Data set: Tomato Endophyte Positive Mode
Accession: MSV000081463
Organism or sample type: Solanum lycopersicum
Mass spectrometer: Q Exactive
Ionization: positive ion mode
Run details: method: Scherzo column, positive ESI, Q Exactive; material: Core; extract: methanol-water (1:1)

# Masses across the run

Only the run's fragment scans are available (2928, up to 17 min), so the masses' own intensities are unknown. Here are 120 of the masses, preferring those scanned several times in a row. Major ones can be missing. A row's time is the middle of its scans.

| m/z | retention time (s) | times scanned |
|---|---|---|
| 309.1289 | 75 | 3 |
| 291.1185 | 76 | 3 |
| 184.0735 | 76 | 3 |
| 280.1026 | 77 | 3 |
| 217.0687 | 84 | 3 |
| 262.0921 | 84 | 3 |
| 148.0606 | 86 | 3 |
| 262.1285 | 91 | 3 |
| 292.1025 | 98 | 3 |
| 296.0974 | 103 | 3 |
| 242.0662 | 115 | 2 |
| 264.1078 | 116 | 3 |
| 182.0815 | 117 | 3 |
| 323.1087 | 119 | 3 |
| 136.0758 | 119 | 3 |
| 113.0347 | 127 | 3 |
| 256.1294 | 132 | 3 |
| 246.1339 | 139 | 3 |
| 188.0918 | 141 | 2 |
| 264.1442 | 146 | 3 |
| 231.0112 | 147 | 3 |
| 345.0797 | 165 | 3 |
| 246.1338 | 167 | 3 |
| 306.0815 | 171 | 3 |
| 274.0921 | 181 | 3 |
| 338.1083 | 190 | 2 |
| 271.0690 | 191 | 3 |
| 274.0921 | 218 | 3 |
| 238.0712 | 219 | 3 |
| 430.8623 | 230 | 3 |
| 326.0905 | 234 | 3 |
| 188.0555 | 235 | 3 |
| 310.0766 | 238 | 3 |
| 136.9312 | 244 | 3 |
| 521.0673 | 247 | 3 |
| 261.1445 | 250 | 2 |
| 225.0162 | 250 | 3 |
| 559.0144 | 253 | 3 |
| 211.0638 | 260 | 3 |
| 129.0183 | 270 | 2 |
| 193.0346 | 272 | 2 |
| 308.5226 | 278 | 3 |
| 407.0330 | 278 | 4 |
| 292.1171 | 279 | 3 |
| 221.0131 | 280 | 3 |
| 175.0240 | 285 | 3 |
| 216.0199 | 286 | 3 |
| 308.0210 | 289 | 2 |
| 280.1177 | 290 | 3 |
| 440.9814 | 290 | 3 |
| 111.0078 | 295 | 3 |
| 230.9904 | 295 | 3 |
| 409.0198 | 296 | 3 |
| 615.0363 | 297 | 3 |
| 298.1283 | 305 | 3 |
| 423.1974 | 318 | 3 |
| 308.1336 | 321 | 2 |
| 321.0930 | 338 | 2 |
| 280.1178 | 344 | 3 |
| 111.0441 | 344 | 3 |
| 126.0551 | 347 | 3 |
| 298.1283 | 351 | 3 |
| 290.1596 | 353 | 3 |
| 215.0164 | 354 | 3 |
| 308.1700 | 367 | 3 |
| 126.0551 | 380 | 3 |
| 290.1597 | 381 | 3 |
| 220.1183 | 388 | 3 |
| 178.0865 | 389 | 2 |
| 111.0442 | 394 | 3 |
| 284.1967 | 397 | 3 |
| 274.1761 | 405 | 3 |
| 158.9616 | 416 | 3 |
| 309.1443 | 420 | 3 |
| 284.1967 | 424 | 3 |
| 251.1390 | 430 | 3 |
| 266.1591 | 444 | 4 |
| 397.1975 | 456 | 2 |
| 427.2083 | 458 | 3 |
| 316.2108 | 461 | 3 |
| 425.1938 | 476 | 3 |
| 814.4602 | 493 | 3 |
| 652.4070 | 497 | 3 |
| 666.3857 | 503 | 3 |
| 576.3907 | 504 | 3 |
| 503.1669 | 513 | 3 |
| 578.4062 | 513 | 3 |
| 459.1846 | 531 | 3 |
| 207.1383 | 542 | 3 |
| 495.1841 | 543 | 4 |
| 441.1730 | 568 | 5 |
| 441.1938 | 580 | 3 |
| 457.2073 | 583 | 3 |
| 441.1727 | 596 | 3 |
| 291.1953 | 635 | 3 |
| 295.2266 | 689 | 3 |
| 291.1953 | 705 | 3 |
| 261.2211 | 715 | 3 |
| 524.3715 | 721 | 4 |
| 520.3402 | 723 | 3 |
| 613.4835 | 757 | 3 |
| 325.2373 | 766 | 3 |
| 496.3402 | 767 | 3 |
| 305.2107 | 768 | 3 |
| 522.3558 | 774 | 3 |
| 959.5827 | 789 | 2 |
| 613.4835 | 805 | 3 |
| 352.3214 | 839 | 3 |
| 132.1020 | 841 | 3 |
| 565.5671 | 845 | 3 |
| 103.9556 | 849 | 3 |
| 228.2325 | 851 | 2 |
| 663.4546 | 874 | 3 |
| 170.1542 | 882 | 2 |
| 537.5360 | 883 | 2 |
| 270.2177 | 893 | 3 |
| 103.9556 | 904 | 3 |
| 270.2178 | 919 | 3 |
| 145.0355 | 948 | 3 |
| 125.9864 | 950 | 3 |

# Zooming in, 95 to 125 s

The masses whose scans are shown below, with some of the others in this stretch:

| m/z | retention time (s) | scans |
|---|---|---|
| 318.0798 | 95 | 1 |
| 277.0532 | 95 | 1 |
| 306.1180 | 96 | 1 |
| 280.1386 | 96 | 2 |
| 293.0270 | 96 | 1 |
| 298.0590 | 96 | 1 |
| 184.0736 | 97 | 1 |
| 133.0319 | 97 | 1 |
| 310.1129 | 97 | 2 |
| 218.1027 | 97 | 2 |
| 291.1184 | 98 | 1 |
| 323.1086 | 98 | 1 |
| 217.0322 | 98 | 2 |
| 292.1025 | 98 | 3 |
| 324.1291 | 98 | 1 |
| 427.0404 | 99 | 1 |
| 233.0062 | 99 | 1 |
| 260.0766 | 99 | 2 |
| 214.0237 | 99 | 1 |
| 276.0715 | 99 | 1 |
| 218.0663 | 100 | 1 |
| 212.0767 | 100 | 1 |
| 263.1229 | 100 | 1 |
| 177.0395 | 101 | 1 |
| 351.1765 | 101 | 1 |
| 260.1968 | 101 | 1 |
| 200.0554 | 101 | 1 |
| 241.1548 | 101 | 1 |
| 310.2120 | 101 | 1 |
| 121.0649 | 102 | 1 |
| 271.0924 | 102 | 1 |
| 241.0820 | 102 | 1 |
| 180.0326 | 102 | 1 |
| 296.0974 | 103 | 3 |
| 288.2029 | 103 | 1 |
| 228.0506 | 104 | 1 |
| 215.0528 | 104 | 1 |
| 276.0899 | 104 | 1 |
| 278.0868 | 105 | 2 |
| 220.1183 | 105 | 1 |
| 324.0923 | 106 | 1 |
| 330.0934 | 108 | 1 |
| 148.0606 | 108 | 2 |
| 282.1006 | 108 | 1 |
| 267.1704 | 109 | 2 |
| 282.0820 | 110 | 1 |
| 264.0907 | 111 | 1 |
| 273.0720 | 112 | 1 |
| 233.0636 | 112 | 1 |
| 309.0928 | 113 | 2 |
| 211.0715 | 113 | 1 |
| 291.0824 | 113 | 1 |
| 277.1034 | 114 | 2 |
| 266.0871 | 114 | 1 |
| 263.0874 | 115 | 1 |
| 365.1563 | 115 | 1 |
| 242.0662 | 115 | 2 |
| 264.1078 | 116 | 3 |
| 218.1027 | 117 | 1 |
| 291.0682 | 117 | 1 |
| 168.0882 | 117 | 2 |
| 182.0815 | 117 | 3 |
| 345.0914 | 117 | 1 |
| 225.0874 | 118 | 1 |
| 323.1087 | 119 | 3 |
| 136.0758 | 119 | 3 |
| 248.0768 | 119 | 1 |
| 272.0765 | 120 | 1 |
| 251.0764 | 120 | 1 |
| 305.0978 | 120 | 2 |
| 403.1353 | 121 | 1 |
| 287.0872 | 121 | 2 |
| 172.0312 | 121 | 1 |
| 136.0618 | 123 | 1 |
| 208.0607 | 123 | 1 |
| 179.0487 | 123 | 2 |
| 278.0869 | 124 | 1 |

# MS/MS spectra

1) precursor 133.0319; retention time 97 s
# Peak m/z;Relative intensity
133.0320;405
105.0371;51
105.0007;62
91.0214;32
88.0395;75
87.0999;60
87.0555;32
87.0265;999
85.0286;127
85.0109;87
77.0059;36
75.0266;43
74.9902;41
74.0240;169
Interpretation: Likely formula C5H8O2S ([M+H]+, ion C5H9O2S+). Estimated probability 0.89.
Peaks:
74.9902 C2H3OS+
85.0109 C4H5S+
85.0286 C4H5O2+
87.0265 C4H7S+
105.0007 C3H5O2S+
105.0371 C4H9OS+
133.0320 precursor
Chance of each structure for C5H8O2S [M+H]+:
3-methylsulfanyloxolan-2-one, CSC1CCOC1=O (0.31)
not listed (0.69)

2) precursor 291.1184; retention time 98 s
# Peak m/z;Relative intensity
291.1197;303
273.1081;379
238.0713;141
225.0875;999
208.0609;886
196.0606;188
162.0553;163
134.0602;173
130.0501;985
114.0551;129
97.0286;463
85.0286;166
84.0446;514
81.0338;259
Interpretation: Likely formula C11H18N2O7 ([M+H]+, ion C11H19N2O7+). Estimated probability 0.75. Class: Carboxylic acids and derivatives.
Peaks:
81.0338 C5H5O+
84.0446 C4H6NO+
85.0286 C4H5O2+
97.0286 C5H5O2+
114.0551 C5H8NO2+
130.0501 C5H8NO3+
134.0602 C8H8NO+
162.0553 C9H8NO2+
196.0606 C9H10NO4+
208.0609 C10H10NO4+
225.0875 C10H13N2O4+
238.0713 C11H12NO5+
273.1081 C11H17N2O6+
291.1197 precursor
Chance of each structure:
Chrysopine, NC(=O)CCC1NCC2(OCC(O)C(O)C2O)OC1=O as [M+H]+ (0.25)
NC(=O)CCC(NCC(=O)C(O)C(O)C(O)CO)C(=O)O as [M+H-H2O]+ (0.21)
not listed (0.54)

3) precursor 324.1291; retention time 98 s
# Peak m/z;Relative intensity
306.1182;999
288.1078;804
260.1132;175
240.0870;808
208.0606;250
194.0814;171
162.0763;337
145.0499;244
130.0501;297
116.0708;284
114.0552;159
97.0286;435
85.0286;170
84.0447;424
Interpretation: Likely formula C12H21NO9 ([M+H]+, ion C12H22NO9+). Estimated probability 0.76.
Peaks:
84.0447 C4H6NO+
85.0286 C4H5O2+
97.0286 C5H5O2+
114.0552 C5H8NO2+
116.0708 C5H10NO2+
130.0501 C5H8NO3+
145.0499 C6H9O4+
162.0763 C6H12NO4+
194.0814 C10H12NO3+
208.0606 C10H10NO4+
240.0870 C11H14NO5+
260.1132 C11H18NO6+
288.1078 C12H18NO7+
306.1182 C12H20NO8+
Chance of each structure for C12H21NO9 [M+H]+:
COC(=O)CCC(NCC(=O)C(O)C(O)C(O)CO)C(=O)O (in silico) (0.08)
O=CC(NC(CCCC(=O)O)C(=O)O)C(O)C(O)C(O)CO (in silico) (0.04)
not listed (0.88)

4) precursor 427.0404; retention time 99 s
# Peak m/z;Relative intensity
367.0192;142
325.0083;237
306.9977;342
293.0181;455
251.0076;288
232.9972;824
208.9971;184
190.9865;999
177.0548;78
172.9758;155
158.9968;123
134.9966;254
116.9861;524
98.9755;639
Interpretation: Neutral losses: C2H4O2 to 367.0192, C6H8O6 to 251.0076. Formula candidates: C11H15N4O12S+, score 0.23. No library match.

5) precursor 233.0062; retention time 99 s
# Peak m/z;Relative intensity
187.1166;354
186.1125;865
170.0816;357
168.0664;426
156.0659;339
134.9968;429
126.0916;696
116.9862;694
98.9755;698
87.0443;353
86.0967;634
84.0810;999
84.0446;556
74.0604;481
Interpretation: Low-mass fragments fit 84.0446 C4H6NO+. Commonly read as 84.0446 (glutamate or glutamine fragment), though other structures fit. No formula scored well. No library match.

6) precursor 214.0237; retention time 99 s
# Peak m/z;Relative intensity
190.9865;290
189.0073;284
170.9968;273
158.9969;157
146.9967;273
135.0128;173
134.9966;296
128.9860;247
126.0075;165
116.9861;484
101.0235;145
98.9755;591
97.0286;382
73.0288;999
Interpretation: Likely calcium adduct ion: CaC4H11N2O4Na+. Estimated probability 0.65.

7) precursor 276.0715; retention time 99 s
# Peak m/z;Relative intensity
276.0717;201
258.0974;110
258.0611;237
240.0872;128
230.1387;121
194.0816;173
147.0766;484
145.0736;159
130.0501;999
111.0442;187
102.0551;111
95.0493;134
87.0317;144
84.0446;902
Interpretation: Likely formula C10H13NO8 ([M+H]+, ion C10H14NO8+). Estimated probability 0.74. Class: Carboxylic acids and derivatives.
Peaks:
84.0446 C4H6NO+
95.0493 C6H7O+
102.0551 C4H8NO2+
111.0442 C6H7O2+
130.0501 C5H8NO3+
258.0611 C10H12NO7+
276.0717 precursor
Chance of each structure for C10H13NO8 [M+H]+:
O=C(O)CCC(=O)C(=O)NC(CCC(=O)O)C(=O)O (in silico) (0.10)
O=C(O)CCC(NC(=O)CCC(=O)C(=O)O)C(=O)O (in silico) (0.05)
not listed (0.85)

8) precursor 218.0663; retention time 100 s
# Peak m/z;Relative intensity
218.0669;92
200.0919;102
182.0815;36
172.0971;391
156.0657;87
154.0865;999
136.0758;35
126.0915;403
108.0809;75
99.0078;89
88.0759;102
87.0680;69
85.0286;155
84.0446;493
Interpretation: Composition C8H12NO6+; not identified further. This scan alone may not settle the call.

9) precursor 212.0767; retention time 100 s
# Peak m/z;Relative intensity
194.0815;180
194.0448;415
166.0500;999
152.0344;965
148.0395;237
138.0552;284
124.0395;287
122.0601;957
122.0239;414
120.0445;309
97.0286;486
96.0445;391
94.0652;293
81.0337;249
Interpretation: Ion formula probably C6H14NO7+. This scan alone may not settle the call.

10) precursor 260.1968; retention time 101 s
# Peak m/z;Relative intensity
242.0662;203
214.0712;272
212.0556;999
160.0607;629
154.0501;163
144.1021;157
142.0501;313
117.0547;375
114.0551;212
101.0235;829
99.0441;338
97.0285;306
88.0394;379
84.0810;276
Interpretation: Likely formula C12H25N3O3 ([M+H]+, ion C12H26N3O3+). This scan alone may not settle the call. Estimated probability 0.79.
Peaks:
84.0810 C5H10N+
88.0394 C3H6NO2+
97.0285 C5H5O2+
99.0441 C5H7O2+
101.0235 C4H5O3+
114.0551 C5H8NO2+
117.0547 C5H9O3+
142.0501 C6H8NO3+
144.1021 C7H14NO2+

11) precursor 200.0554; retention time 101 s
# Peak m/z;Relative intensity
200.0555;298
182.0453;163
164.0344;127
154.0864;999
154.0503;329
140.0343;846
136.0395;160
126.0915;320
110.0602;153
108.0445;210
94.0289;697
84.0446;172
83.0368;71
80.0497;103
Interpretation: Composition C8H10NO5+; not identified further. Estimated probability 1.00. Class: Carboxylic acids and derivatives.
Peaks:
80.0497 C5H6N+
84.0446 C4H6NO+
94.0289 C5H4NO+
108.0445 C6H6NO+
110.0602 C6H8NO+
136.0395 C7H6NO2+
140.0343 C6H6NO3+
154.0503 C7H8NO3+
164.0344 C8H6NO3+
182.0453 C8H8NO4+
200.0555 precursor

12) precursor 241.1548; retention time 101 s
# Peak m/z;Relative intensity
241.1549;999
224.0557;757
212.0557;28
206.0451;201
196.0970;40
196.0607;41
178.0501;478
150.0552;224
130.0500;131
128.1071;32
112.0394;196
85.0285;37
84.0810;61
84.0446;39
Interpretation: Composition C12H21N2O3+; not identified further. This scan alone may not settle the call. Much of the strong signal is not assigned to this ion.

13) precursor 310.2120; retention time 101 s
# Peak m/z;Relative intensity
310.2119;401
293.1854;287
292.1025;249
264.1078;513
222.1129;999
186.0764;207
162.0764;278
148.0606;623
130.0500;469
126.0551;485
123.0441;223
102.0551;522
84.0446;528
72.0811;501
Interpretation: Likely formula C16H27N3O3 ([M+H]+, ion C16H28N3O3+). Estimated probability 0.72.
Peaks:
72.0811 C4H10N+
84.0446 C4H6NO+
102.0551 C4H8NO2+
123.0441 C7H7O2+
126.0551 C6H8NO2+
130.0500 C5H8NO3+
222.1129 C12H16NO3+
293.1854 C16H25N2O3+
310.2119 precursor
Chance of each structure for C16H27N3O3 [M+H]+:
NCCCCNCCCNC(=O)CCc1ccc(O)c(O)c1 (0.23)
NCCCNCCCCNC(=O)CCc1ccc(O)c(O)c1 (0.15)
not listed (0.62)

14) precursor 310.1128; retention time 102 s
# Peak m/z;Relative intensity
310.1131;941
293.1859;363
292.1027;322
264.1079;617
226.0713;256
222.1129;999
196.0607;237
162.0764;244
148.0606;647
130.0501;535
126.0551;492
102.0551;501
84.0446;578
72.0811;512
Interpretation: Likely formula C11H19NO9 ([M+H]+, ion C11H20NO9+). Estimated probability 0.77. Class: Carboxylic acids and derivatives.
Peaks:
72.0811 C4H10N+
84.0446 C4H6NO+
102.0551 C4H8NO2+
126.0551 C6H8NO2+
130.0501 C5H8NO3+
148.0606 C5H10NO4+
162.0764 C6H12NO4+
196.0607 C9H10NO4+
226.0713 C10H12NO5+
264.1079 C10H18NO7+
292.1027 C11H18NO8+
310.1131 precursor
Chance of each structure for C11H19NO9 [M+H]+:
O=CC(NC(CCC(=O)O)C(=O)O)C(O)C(O)C(O)CO (0.11)
not listed (0.89)

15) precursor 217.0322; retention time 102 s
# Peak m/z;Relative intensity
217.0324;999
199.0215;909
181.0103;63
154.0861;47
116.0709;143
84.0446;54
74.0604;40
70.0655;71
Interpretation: Tentatively 2,3,4,5-tetrahydroxy-6-oxohexanoic acid, O=CC(O)C(O)C(O)C(O)C(=O)O or a related isomer (C6H10O7, [M+Na]+). Estimated probability 0.59.
Peaks:
199.0215 C6H8NaO6+
217.0324 precursor

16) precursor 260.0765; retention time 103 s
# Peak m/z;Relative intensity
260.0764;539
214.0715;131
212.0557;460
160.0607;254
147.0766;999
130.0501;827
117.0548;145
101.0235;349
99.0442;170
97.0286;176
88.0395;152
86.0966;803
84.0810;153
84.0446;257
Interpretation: Ion formula probably C10H14NO7+. This scan alone may not settle the call. Estimated probability 0.88.
Peaks:
84.0446 C4H6NO+
84.0810 C5H10N+
88.0395 C3H6NO2+
97.0286 C5H5O2+
99.0442 C5H7O2+
101.0235 C4H5O3+
117.0548 C5H9O3+
130.0501 C5H8NO3+
160.0607 C6H10NO4+
212.0557 C9H10NO5+
214.0715 C9H12NO5+
260.0764 precursor

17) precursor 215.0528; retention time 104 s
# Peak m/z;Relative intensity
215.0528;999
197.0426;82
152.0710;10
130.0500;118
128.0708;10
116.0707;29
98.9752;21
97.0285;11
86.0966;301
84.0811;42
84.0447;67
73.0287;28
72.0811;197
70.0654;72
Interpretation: Neutral losses: H2O to 197.0426. Low-mass fragments fit 84.0447 C4H6NO+, 73.0287 C3H5O2+. Commonly read as 84.0447 (glutamate or glutamine fragment), though other structures fit. Formula candidates: C5H15N2O3S2+, score 0.29. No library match.

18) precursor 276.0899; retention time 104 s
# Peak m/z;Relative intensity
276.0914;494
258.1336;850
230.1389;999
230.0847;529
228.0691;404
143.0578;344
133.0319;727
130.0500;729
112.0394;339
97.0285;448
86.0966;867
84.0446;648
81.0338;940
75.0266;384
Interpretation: Neutral losses: CH2O2 to 230.0847. Low-mass fragments fit 130.0500 C5H8NO3+, 112.0394 C5H6NO2+, 97.0285 C5H5O2+, 86.0966 C5H12N+, 84.0446 C4H6NO+, 81.0338 C5H5O+. Commonly read as 86.0966 (leucine or isoleucine immonium), 84.0446 (glutamate or glutamine fragment), though other structures fit. No formula scored well. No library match.

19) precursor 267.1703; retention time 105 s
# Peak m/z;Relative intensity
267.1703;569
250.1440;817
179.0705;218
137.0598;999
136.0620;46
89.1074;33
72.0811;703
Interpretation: Tentatively COc1cc(CCC(=O)NCCCCN)ccc1O or a related isomer (C14H22N2O3, [M+H]+). Estimated probability 0.53.
Peaks:
72.0811 C4H10N+
137.0598 C8H9O2+
179.0705 C10H11O3+
250.1440 C14H20NO3+
267.1703 precursor
Chance of each structure for C14H22N2O3 [M+H]+:
COc1cc(CCC(=O)NCCCCN)ccc1O (0.45)
not listed (0.55)

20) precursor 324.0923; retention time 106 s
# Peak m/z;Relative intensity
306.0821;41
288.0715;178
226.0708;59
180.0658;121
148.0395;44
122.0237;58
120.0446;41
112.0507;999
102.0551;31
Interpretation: Ion formula probably C11H18NO10+. This scan alone may not settle the call.

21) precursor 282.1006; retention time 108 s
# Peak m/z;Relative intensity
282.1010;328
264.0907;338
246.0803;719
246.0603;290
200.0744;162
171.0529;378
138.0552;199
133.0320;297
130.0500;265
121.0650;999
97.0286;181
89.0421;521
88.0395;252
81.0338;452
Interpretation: Ion formula probably C10H20NO6S+. Estimated probability 0.53.
Peaks:
81.0338 C5H5O+
88.0395 C3H6NO2+
89.0421 C4H9S+
97.0286 C5H5O2+
121.0650 C8H9O+
130.0500 C5H8NO3+
133.0320 C5H9O2S+
138.0552 C7H8NO2+
171.0529 C7H9NO4+•
200.0744 C9H14NO2S+
246.0803 C10H16NO4S+
264.0907 C10H18NO5S+
282.1010 precursor
Chance of each structure for C10H19NO6S [M+H]+:
CSCCCNC(=O)C1OC(O)C(O)C(O)C1O (in silico) (0.12)
not listed (0.88)

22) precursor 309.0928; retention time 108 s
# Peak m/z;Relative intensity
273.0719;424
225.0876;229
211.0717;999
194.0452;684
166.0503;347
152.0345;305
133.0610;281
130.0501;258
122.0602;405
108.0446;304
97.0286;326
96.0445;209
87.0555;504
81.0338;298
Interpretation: Likely formula C10H16N2O9 ([M+H]+, ion C10H17N2O9+). Estimated probability 0.72.
Peaks:
81.0338 C5H5O+
87.0555 C3H7N2O+
96.0445 C5H6NO+
97.0286 C5H5O2+
108.0446 C6H6NO+
122.0602 C7H8NO+
130.0501 C5H8NO3+
133.0610 C4H9N2O3+
152.0345 C7H6NO3+
166.0503 C8H8NO3+
194.0452 C9H8NO4+
211.0717 C9H11N2O4+
273.0719 C10H13N2O7+
Chance of each structure for C10H16N2O9 [M+H]+:
NC(=O)CC(NC(=O)C1OC(O)C(O)C(O)C1O)C(=O)O (in silico) (0.15)
not listed (0.85)

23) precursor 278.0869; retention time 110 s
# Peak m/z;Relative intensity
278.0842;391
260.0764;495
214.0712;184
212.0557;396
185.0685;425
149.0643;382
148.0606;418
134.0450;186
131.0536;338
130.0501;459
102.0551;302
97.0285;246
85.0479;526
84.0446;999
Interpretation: Ion formula probably C10H16NO8+. Estimated probability 0.69.
Peaks:
84.0446 C4H6NO+
97.0285 C5H5O2+
102.0551 C4H8NO2+
130.0501 C5H8NO3+
134.0450 C4H8NO4+
148.0606 C5H10NO4+
185.0685 C8H11NO4+•
212.0557 C9H10NO5+
214.0712 C9H12NO5+
260.0764 C10H14NO7+
278.0842 precursor

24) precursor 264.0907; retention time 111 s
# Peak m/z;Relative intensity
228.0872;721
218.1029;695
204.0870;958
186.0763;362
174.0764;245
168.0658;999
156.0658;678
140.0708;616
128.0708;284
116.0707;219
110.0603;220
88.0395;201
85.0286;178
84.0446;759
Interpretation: [M+H]+ of C9H14N2O7; best candidate, uncertain: Glutamylaspartate, NC(CCC(=O)NC(CC(=O)O)C(=O)O)C(=O)O. Estimated probability 0.61. Class: Carboxylic acids and derivatives. What was isolated is the M+1 isotope of that ion.

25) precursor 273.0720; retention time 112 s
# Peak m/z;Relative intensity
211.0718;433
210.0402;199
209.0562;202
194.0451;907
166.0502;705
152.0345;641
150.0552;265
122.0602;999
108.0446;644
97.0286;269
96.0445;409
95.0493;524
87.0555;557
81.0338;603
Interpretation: Appears at about the same time as scan 22, and together they fit one molecule, C10H16N2O9, as [M+H]+ there and [M+H-2H2O]+ here. The ion is then C10H13N2O7+.
Peaks:
81.0338 C5H5O+
87.0555 C3H7N2O+
95.0493 C6H7O+
96.0445 C5H6NO+
97.0286 C5H5O2+
108.0446 C6H6NO+
122.0602 C7H8NO+
150.0552 C8H8NO2+
152.0345 C7H6NO3+
166.0502 C8H8NO3+
194.0451 C9H8NO4+
209.0562 C9H9N2O4+
210.0402 C9H8NO5+
211.0718 C9H11N2O4+

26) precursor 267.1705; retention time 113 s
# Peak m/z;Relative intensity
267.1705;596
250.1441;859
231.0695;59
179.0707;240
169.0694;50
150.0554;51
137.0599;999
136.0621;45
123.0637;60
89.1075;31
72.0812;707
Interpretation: Tentatively COc1cc(CCC(=O)NCCCCN)ccc1O or a related isomer (C14H22N2O3, [M+H]+). Estimated probability 0.53. Class: Phenols.
Peaks:
72.0812 C4H10N+
137.0599 C8H9O2+
150.0554 C8H8NO2+
179.0707 C10H11O3+
250.1441 C14H20NO3+
267.1705 precursor
Chance of each structure for C14H22N2O3 [M+H]+:
COc1cc(CCC(=O)NCCCCN)ccc1O (0.45)
not listed (0.55)

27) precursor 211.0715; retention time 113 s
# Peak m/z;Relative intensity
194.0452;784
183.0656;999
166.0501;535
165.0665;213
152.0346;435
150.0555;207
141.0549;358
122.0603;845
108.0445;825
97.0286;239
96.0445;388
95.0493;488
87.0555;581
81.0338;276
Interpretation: Composition C9H11N2O4+; not identified further. Estimated probability 0.99. Class: Carboxylic acids and derivatives.
Peaks:
81.0338 C5H5O+
87.0555 C3H7N2O+
95.0493 C6H7O+
96.0445 C5H6NO+
97.0286 C5H5O2+
108.0445 C6H6NO+
122.0603 C7H8NO+
141.0549 C7H9O3+
150.0555 C8H8NO2+
152.0346 C7H6NO3+
165.0665 C8H9N2O2+
166.0501 C8H8NO3+
194.0452 C9H8NO4+

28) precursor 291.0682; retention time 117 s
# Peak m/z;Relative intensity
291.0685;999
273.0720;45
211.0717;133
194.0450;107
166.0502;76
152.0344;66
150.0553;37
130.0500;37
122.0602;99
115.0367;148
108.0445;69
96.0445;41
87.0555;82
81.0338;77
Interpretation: Neutral losses: C6H8O6 to 115.0367. Low-mass fragments fit 130.0500 C5H8NO3+, 108.0445 C6H6NO+, 96.0445 C5H6NO+, 87.0555 C3H7N2O+, 81.0338 C5H5O+. No formula scored well. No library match.

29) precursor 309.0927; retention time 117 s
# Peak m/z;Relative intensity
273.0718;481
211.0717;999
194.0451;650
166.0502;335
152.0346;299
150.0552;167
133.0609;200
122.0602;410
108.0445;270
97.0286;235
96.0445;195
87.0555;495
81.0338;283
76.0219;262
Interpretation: Likely formula C10H16N2O9 ([M+H]+, ion C10H17N2O9+). Estimated probability 0.71.
Peaks:
81.0338 C5H5O+
87.0555 C3H7N2O+
96.0445 C5H6NO+
97.0286 C5H5O2+
108.0445 C6H6NO+
122.0602 C7H8NO+
133.0609 C4H9N2O3+
150.0552 C8H8NO2+
152.0346 C7H6NO3+
166.0502 C8H8NO3+
194.0451 C9H8NO4+
211.0717 C9H11N2O4+
273.0718 C10H13N2O7+
Chance of each structure for C10H16N2O9 [M+H]+:
NC(=O)CC(NC(=O)C1OC(O)C(O)C(O)C1O)C(=O)O (in silico) (0.15)
not listed (0.85)

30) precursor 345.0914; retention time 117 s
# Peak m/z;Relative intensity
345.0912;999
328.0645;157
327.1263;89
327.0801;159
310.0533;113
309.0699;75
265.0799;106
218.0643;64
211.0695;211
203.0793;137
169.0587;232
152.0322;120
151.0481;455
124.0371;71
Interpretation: Ion formula probably C11H18N2NaO9+. Estimated probability 0.59.
Peaks:
124.0371 C4H7NNaO2+
151.0481 C5H8N2NaO2+
152.0322 C5H7NNaO3+
169.0587 C5H10N2NaO3+
203.0793 C9H12N2NaO2+
211.0695 C7H12N2NaO4+
218.0643 C6H13NNaO6+
265.0799 C10H14N2NaO5+
327.0801 C11H16N2NaO8+
328.0645 C11H15NNaO9+
345.0912 precursor
Chance of each structure for C11H18N2O9 [M+Na]+:
NC(=O)CCC(NC1OC(C(=O)O)C(O)C(O)C1O)C(=O)O (in silico) (0.11)
not listed (0.89)

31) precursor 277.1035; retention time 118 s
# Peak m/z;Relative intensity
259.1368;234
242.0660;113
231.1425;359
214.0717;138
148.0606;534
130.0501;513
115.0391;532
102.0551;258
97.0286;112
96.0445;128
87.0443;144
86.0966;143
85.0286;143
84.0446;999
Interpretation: Likely .gamma.-Glutamyl-L-glutamic Acid, NC(CCC(=O)NC(CCC(=O)O)C(=O)O)C(=O)O (C10H16N2O7, [M+H]+). Estimated probability 0.77.
Peaks:
84.0446 C4H6NO+
85.0286 C4H5O2+
86.0966 C5H12N+
87.0443 C4H7O2+
96.0445 C5H6NO+
97.0286 C5H5O2+
102.0551 C4H8NO2+ (piece *CCC(N)C(=O)O)
115.0391 C5H7O3+
130.0501 C5H8NO3+ (piece *C(=O)CCC(N)C(=O)O)
148.0606 C5H10NO4+ (piece *NC(CCC(=O)O)C(=O)O)
214.0717 C9H12NO5+
242.0660 C10H12NO6+
Chance of each structure for C10H16N2O7 [M+H]+:
.gamma.-Glutamyl-L-glutamic Acid, NC(CCC(=O)NC(CCC(=O)O)C(=O)O)C(=O)O (0.77)
Glu-glu, NC(CCC(=O)O)C(=O)NC(CCC(=O)O)C(=O)O (0.05)
not listed (0.18)

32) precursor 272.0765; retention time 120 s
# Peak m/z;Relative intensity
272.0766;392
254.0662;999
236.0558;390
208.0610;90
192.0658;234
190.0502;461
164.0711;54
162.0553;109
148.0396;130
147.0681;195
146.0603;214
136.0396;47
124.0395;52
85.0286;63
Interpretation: Likely formula C11H13NO7 ([M+H]+, ion C11H14NO7+). Estimated probability 0.98. Class: Carboxylic acids and derivatives.
Peaks:
85.0286 C4H5O2+
124.0395 C6H6NO2+
136.0396 C7H6NO2+
146.0603 C9H8NO+
147.0681 C9H9NO+•
148.0396 C8H6NO2+
162.0553 C9H8NO2+
164.0711 C9H10NO2+
190.0502 C10H8NO3+
192.0658 C10H10NO3+
208.0610 C10H10NO4+
236.0558 C11H10NO5+
254.0662 C11H12NO6+
272.0766 precursor

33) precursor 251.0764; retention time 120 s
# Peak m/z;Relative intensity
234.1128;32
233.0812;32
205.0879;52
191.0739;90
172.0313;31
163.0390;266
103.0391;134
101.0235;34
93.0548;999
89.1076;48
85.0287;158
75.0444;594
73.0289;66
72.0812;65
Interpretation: Ion formula probably C9H15O8+. Estimated probability 0.76.
Peaks:
73.0289 C3H5O2+
75.0444 C3H7O2+
85.0287 C4H5O2+
93.0548 C3H9O3+
103.0391 C4H7O3+
Chance of each structure for C9H14O8 [M+H]+:
O=C1OC(C(O)CO)C(OCC(O)CO)=C1O (0.19)
O=C1OC(C(O)CO)C(O)=C1OCC(O)CO (0.12)
O=C1OC(C(CO)OCC(O)CO)C(O)=C1O (0.05)
not listed (0.64)

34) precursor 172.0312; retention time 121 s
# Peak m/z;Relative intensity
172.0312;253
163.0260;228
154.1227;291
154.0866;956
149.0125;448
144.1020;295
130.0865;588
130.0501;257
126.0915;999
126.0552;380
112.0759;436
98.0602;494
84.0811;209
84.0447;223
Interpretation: Low-mass fragments fit 126.0552 C6H8NO2+, 98.0602 C5H8NO+. No formula scored well. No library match.

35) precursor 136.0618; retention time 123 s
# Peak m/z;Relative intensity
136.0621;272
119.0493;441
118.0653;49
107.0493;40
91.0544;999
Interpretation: Composition C5H6N5+; not identified further. Much of the strong signal is not assigned to this ion.

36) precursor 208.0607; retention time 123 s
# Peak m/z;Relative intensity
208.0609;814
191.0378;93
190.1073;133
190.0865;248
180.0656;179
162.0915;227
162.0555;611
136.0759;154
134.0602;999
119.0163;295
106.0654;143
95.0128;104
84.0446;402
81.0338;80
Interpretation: Composition C10H10NO4+; not identified further. Estimated probability 1.00.
Peaks:
81.0338 C5H5O+
84.0446 C4H6NO+
95.0128 C5H3O2+
106.0654 C7H8N+
134.0602 C8H8NO+
136.0759 C8H10NO+
162.0555 C9H8NO2+
180.0656 C9H10NO3+
208.0609 precursor

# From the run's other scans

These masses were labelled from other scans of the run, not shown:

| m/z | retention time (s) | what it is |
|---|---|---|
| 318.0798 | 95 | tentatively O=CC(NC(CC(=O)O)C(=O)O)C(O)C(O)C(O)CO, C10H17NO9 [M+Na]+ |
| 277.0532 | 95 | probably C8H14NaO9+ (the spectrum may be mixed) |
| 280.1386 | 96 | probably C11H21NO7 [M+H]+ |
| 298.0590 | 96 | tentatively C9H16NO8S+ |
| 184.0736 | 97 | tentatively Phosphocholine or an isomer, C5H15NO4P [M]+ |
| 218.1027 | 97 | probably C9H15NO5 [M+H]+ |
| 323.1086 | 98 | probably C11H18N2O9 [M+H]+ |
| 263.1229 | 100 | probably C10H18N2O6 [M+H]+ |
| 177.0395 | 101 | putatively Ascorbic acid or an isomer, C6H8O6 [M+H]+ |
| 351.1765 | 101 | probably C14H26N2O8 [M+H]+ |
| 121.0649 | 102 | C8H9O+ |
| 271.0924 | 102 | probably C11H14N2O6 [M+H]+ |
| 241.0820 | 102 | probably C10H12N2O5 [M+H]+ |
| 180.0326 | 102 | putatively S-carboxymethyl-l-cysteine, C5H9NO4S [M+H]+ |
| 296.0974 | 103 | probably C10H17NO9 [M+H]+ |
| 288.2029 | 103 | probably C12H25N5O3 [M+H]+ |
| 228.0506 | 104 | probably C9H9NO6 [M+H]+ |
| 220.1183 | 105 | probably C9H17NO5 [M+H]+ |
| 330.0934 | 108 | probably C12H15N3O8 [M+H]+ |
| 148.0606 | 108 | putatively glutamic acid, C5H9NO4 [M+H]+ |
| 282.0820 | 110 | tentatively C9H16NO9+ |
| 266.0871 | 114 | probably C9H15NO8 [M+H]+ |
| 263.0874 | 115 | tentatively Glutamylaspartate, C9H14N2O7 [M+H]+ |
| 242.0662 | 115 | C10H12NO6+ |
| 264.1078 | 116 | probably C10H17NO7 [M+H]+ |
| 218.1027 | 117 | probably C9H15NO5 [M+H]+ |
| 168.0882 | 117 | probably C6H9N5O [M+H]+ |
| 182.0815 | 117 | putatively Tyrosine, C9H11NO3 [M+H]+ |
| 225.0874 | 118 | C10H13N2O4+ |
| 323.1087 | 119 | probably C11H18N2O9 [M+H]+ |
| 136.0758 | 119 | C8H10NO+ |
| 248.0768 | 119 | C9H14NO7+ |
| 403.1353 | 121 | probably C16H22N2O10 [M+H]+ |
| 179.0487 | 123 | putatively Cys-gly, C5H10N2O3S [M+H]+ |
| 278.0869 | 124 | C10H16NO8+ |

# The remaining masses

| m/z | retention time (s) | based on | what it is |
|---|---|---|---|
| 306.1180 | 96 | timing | probably [M+H-H2O]+ of the molecule that gives 324.1291 (C12H21NO9) |
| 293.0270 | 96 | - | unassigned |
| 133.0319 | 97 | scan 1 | probably C5H8O2S [M+H]+ |
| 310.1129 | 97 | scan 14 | probably C11H19NO9 [M+H]+ |
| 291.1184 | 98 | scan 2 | probably C11H18N2O7 [M+H]+ |
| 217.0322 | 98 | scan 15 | tentatively 2,3,4,5-tetrahydroxy-6-oxohexanoic acid or an isomer, C6H10O7 [M+Na]+ |
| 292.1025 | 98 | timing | probably [M+H-H2O]+ of the molecule that gives 310.1129 (C11H19NO9) |
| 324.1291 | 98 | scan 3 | probably C12H21NO9 [M+H]+ |
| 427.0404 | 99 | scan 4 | unassigned |
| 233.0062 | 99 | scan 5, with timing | probably [M+K]+ of the molecule that gives 217.0322 (tentatively 2,3,4,5-tetrahydroxy-6-oxohexanoic acid or an isomer) |
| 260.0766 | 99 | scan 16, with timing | probably [M+H-2H2O]+ of the molecule that gives 296.0974 (C10H17NO9) |
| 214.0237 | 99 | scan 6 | probably a calcium adduct ion |
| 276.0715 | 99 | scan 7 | probably C10H13NO8 [M+H]+ |
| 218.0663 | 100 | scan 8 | probably C8H12NO6+ |
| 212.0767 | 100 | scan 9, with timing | probably [M+NH4]+ of the molecule that gives 217.0322 (tentatively 2,3,4,5-tetrahydroxy-6-oxohexanoic acid or an isomer) |
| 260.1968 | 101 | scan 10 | probably C12H25N3O3 [M+H]+ |
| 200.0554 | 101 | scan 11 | C8H10NO5+ |
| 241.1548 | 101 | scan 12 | probably C12H21N2O3+ (the spectrum may be mixed) |
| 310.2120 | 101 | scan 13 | probably C16H27N3O3 [M+H]+ |
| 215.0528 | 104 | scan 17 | unassigned |
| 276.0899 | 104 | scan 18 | unassigned |
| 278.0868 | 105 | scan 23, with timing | probably [M+H-H2O]+ of the molecule that gives 296.0974 (C10H17NO9) |
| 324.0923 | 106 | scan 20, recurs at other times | tentatively C11H18NO10+ (perhaps background, or a peak's tail) |
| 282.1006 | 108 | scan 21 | tentatively C10H20NO6S+ |
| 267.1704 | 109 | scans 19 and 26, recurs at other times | tentatively COc1cc(CCC(=O)NCCCCN)ccc1O or an isomer, C14H22N2O3 [M+H]+ (perhaps background, or a peak's tail) |
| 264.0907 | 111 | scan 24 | perhaps an isotope peak of C9H15N2O7+ |
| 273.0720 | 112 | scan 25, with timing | probably [M+H-2H2O]+ of the molecule that gives 309.0928 (C10H16N2O9) |
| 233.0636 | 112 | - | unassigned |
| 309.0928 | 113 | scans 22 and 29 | probably C10H16N2O9 [M+H]+ |
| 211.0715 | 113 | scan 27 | C9H11N2O4+ |
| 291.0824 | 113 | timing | probably [M+H-H2O]+ of the molecule that gives 309.0928 (C10H16N2O9) |
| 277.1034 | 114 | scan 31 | likely .gamma.-Glutamyl-L-glutamic Acid, C10H16N2O7 [M+H]+ |
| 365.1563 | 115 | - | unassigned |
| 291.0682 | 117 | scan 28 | unassigned |
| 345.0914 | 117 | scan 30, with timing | probably [M+Na]+ of the molecule that gives 323.1087 (C11H18N2O9) |
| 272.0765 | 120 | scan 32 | probably C11H13NO7 [M+H]+ |
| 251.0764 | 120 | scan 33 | tentatively C9H15O8+ |
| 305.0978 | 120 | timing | probably [M+H-H2O]+ of the molecule that gives 323.1087 (C11H18N2O9) |
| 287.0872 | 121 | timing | probably [M+H-2H2O]+ of the molecule that gives 323.1087 (C11H18N2O9) |
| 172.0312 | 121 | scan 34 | unassigned |
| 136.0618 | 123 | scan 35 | probably C5H6N5+ (the spectrum may be mixed) |
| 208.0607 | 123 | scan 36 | C10H10NO4+ |

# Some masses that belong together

- At 97 s, 2 masses probably come from one molecule, C11H19NO9: 310.1129 [M+H]+ and 292.1025 [M+H-H2O]+.
- At 98 s, 3 masses probably come from one molecule, tentatively 2,3,4,5-tetrahydroxy-6-oxohexanoic acid or an isomer (C6H10O7): 217.0322 [M+Na]+, 212.0767 [M+NH4]+ and 233.0062 [M+K]+.
- At 98 s, 2 masses probably come from one molecule, C12H21NO9: 324.1291 [M+H]+ and 306.1180 [M+H-H2O]+.
- At 103 s, 3 masses probably come from one molecule, C10H17NO9: 296.0974 [M+H]+, 278.0868 [M+H-H2O]+ and 260.0766 [M+H-2H2O]+.
- At 113 s, 3 masses probably come from one molecule, C10H16N2O9: 309.0928 [M+H]+, 291.0824 [M+H-H2O]+ and 273.0720 [M+H-2H2O]+.
- At 119 s, 4 masses probably come from one molecule, C11H18N2O9: 323.1087 [M+H]+, 345.0914 [M+Na]+, 305.0978 [M+H-H2O]+ and 287.0872 [M+H-2H2O]+.